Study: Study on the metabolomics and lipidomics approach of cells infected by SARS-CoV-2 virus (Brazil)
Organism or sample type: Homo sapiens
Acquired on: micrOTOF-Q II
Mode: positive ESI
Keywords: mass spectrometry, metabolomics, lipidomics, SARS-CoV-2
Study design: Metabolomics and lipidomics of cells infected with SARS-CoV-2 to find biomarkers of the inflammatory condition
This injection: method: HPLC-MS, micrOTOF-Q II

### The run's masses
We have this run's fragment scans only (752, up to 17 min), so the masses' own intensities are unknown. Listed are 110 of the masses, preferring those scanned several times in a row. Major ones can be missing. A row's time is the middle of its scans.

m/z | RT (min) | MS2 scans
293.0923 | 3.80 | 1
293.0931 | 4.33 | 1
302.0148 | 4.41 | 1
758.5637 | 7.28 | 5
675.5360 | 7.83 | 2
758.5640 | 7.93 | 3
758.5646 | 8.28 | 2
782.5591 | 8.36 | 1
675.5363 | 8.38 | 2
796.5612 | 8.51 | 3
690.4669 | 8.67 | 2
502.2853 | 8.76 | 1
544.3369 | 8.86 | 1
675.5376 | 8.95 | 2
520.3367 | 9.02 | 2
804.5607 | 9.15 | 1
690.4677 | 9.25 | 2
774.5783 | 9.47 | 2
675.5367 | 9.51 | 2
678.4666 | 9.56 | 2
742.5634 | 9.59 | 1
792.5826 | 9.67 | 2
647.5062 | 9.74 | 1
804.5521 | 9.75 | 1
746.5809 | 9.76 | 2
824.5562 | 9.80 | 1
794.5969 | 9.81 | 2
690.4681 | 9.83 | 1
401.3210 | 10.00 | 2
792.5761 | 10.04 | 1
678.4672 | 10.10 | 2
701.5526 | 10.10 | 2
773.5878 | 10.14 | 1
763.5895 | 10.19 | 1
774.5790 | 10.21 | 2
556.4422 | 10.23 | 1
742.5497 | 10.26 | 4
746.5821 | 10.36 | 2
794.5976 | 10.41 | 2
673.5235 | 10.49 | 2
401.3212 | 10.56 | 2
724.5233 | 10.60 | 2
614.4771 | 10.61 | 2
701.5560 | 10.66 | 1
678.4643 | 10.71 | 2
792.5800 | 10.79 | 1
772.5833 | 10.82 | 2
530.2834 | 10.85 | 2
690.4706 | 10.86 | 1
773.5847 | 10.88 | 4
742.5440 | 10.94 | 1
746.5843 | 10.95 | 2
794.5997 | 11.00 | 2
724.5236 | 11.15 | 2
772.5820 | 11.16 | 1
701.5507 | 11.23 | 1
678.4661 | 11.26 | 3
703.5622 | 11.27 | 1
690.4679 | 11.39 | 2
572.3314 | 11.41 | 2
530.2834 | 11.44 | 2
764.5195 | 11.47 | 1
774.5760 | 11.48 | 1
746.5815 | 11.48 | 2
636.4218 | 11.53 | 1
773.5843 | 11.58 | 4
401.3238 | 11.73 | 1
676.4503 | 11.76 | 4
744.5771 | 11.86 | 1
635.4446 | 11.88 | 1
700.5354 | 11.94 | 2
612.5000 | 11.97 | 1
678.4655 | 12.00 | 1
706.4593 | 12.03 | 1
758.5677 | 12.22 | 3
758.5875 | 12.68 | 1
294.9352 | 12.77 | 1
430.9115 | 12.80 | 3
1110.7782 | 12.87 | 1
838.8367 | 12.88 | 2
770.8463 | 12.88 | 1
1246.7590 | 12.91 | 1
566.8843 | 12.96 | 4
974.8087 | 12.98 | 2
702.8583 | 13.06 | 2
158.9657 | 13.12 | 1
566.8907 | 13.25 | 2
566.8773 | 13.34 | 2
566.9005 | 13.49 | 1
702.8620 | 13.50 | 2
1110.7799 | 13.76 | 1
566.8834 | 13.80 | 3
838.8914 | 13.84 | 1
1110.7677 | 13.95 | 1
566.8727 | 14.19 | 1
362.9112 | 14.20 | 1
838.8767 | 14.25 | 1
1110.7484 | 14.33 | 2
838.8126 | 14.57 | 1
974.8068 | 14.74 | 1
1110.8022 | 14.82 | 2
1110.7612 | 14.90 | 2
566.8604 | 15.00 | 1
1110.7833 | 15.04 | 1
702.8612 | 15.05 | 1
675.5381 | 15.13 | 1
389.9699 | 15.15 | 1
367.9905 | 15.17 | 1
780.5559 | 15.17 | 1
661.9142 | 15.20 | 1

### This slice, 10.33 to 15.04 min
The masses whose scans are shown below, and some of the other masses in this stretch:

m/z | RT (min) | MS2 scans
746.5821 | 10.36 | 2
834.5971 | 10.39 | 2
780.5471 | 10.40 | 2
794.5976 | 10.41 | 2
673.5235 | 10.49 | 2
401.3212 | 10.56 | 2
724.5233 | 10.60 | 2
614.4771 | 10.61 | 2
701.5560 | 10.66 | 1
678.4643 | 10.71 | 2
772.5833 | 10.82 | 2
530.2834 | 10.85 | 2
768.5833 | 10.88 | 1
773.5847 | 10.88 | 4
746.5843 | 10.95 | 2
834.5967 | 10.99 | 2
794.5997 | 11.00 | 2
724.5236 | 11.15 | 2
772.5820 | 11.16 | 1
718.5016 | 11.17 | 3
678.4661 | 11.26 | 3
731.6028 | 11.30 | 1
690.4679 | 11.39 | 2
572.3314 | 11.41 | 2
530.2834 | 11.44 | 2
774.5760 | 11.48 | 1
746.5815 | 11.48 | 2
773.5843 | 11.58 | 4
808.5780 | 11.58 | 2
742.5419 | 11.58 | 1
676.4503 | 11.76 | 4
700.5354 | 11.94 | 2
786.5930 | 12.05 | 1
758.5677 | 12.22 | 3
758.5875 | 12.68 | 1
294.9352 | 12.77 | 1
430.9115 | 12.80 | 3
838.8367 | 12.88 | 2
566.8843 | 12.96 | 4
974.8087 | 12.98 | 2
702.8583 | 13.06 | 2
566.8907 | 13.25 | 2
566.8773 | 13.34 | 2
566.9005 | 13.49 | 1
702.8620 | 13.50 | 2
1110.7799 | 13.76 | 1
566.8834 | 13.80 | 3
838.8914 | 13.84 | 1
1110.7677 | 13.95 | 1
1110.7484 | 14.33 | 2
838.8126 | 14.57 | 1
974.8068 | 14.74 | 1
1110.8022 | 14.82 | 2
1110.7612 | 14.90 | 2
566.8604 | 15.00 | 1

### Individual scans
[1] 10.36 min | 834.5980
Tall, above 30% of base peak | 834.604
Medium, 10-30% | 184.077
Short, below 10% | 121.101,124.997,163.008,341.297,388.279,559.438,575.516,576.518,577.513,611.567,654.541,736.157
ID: Neutral losses: C6H12O6 to 654.541. Small ions: 121.101 C9H13+.

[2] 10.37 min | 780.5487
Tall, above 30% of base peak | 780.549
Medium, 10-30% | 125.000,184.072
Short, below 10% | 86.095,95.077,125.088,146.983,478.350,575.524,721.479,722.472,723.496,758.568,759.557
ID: Ion C44H79NO8P+, likely [M+H]+ of C44H78NO8P; structure open. Estimated probability 0.81. Likely class: Glycerophospholipids.
Peak formulas, by exact mass: 780.549 C44H79NO8P+ (precursor); 723.496 C41H72O8P+; 722.472 C40H69NO8P+; 721.479 C41H70O8P+; 478.350 C28H48NO5+; 184.072 C5H15NO4P+; 146.983 C4H4O4P+; 125.000 C2H6O4P+; 86.095 C5H12N+

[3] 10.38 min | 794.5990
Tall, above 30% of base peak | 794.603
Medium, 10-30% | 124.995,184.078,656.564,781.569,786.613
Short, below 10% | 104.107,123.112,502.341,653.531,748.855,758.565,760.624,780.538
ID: Tentative composition C46H85NO7P+.

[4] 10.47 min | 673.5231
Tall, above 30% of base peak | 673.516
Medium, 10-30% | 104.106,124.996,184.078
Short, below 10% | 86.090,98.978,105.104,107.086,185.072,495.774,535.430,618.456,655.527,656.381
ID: Small ions: 107.086 C8H11+, 104.106 C5H14NO+.

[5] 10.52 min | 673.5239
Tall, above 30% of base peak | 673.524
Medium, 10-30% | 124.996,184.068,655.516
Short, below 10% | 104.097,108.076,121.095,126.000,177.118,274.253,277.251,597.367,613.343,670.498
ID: Ion formula C37H74N2O6P+; adduct and structure open.

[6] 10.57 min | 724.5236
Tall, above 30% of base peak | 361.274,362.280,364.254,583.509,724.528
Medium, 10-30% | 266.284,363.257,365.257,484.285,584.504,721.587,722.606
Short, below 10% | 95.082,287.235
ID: Ion C41H75NO7P+, likely [M+H]+ of C41H74NO7P; structure open. Estimated probability 0.92. Likely class: Glycerophospholipids.
Peak formulas, by exact mass: 724.528 C41H75NO7P+ (precursor); 584.504 C38H66NO3+; 583.509 C39H67O3+; 361.274 C23H37O3+; 287.235 C20H31O+; 266.284 C18H36N+

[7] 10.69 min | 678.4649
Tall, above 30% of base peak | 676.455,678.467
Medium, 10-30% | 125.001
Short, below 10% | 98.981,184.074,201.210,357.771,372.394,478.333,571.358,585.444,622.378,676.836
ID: Tentative composition C35H69NO9P+.

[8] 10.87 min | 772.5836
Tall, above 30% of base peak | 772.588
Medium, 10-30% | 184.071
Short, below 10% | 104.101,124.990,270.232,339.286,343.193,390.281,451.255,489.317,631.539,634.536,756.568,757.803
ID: Tentative composition C43H83NO8P+. A better scan would help confirm this.

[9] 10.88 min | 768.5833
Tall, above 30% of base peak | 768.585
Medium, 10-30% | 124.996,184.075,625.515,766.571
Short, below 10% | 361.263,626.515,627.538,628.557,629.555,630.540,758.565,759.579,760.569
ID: Tentative composition C44H83NO7P+.

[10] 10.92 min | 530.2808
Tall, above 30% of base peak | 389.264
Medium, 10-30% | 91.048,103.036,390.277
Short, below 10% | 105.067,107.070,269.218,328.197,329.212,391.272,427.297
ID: Tentative composition C26H45NO8P+.
Peak formulas, by exact mass: 427.297 C24H44O4P+; 390.277 C20H41NO4P+; 389.264 C24H37O4+; 107.070 C4H11O3+

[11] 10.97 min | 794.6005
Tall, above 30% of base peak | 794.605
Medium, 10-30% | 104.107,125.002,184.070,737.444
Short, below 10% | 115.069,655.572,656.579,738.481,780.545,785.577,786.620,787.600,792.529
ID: Level 3: PC O-38:5 | C46H84NO7P | [M+H]+.
Peak formulas, by exact mass: 794.605 C46H85NO7P+ (precursor); 104.107 C5H14NO+

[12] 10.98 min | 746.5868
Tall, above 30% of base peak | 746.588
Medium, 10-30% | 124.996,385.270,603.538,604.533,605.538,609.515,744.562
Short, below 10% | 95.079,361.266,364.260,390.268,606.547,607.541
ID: Tentative composition C45H80NO7+.

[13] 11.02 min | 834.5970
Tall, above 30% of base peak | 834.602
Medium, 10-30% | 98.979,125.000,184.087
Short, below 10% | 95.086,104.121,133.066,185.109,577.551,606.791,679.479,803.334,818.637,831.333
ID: Tentative composition C48H85NO8P+. A better scan would help confirm this.

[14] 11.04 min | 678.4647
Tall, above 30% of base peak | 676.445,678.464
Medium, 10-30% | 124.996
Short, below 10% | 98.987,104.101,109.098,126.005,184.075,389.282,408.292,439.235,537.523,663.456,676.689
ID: Tentative composition C35H69NO9P+.

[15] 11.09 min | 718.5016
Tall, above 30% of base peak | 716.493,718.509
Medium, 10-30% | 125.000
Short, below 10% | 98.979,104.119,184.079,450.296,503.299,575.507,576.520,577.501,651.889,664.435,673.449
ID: Small ions: 104.119 C4H14N3+.

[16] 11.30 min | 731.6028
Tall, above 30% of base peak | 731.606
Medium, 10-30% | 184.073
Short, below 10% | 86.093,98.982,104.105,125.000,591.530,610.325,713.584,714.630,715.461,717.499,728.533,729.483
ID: Level 3: SM 36:1;O2 | C41H83N2O6P | [M+H]+. Sum composition; the individual chains are not resolved.
Peak formulas, by exact mass: 731.606 C41H84N2O6P+ (precursor); 184.073 C5H15NO4P+; 125.000 C2H6O4P+

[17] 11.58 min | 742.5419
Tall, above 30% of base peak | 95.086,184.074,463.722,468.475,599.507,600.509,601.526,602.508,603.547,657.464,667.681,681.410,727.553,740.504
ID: Neutral losses: C2H8NO4P to 601.526. Small ions: 95.086 C7H11+.

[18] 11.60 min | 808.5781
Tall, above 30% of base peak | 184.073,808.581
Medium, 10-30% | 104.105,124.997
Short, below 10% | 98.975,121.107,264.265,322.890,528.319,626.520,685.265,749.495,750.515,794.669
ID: [M+H]+ of PC 38:5, C46H82NO8P (rule-based lipid annotation).
Peak formulas, by exact mass: 808.581 C46H83NO8P+ (precursor); 626.520 C37H73NO4P+; 264.265 C18H34N+; 184.073 C5H15NO4P+

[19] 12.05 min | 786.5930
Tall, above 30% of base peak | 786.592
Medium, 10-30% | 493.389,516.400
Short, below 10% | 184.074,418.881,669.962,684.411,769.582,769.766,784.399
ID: Fragments are those of a phosphatidylcholine. Mass fits PC 36:2, C44H84NO8P, as [M+H]+. Sum composition; the individual chains are not resolved.
Peak formulas, by exact mass: 786.592 C44H85NO8P+ (precursor); 493.389 C30H53O5+

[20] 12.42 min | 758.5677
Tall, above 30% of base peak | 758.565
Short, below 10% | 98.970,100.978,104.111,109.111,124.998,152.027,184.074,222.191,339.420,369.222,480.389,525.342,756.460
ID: Level 3: PC 34:2 | C42H80NO8P | [M+H]+. Only the total of carbons and double bonds is known.
Peak formulas, by exact mass: 758.565 C42H81NO8P+ (precursor); 369.222 C27H29O+; 124.998 C2H6O4P+

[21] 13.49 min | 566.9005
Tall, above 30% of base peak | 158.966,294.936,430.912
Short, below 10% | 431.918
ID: Reads as inorganic or metal-containing ion. Estimated probability 0.80.

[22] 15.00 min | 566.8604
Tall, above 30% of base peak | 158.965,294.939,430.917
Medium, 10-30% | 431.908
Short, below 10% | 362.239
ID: Reads as inorganic or metal-containing ion. Estimated probability 0.80.

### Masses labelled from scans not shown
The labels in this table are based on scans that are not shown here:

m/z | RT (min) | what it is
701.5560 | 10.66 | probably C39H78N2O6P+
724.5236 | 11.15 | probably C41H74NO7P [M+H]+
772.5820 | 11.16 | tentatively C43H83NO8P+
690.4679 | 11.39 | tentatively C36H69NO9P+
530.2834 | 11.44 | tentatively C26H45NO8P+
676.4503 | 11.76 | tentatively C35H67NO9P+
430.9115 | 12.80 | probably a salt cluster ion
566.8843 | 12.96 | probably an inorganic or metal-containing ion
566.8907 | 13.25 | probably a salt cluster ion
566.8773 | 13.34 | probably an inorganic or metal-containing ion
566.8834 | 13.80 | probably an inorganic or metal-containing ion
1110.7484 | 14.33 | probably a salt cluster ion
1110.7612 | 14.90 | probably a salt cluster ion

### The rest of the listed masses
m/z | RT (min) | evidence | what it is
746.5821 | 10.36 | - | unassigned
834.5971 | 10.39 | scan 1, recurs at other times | unassigned (perhaps background, or a peak's tail)
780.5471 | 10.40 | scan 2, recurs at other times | probably C44H78NO8P [M+H]+ (perhaps background, or a peak's tail)
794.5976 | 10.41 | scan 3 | tentatively C46H85NO7P+
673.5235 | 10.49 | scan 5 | probably C37H74N2O6P+
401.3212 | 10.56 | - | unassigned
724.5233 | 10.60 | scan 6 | probably C41H74NO7P [M+H]+
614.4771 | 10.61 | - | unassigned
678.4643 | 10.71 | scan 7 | tentatively C35H69NO9P+
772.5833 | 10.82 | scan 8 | tentatively C43H83NO8P+
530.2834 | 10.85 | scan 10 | tentatively C26H45NO8P+
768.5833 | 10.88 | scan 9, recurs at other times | tentatively C44H83NO7P+ (perhaps background, or a peak's tail)
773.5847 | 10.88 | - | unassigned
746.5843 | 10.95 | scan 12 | tentatively C45H80NO7+
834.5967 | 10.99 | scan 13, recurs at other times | tentatively C48H85NO8P+ (perhaps background, or a peak's tail)
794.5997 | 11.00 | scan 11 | PC O-38:5, C46H84NO7P [M+H]+
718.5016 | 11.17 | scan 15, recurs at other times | unassigned (perhaps background, or a peak's tail)
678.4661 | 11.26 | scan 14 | tentatively C35H69NO9P+
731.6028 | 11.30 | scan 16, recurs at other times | SM 36:1;O2, C41H83N2O6P [M+H]+ (perhaps background, or a peak's tail)
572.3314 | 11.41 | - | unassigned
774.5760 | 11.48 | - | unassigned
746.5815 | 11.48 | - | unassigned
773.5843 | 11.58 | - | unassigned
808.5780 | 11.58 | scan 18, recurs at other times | PC 38:5, C46H82NO8P [M+H]+ (perhaps background, or a peak's tail)
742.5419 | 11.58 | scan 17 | unassigned
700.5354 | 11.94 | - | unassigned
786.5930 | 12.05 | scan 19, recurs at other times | PC 36:2, C44H84NO8P [M+H]+ (perhaps background, or a peak's tail)
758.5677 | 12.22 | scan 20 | PC 34:2, C42H80NO8P [M+H]+
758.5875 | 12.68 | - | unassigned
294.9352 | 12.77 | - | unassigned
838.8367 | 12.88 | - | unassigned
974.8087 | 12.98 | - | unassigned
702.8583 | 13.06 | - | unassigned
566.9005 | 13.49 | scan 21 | probably an inorganic or metal-containing ion
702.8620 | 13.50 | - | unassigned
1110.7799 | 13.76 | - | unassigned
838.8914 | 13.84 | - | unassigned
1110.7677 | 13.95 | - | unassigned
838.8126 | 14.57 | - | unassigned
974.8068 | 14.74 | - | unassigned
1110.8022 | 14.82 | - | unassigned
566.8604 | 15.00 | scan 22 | probably an inorganic or metal-containing ion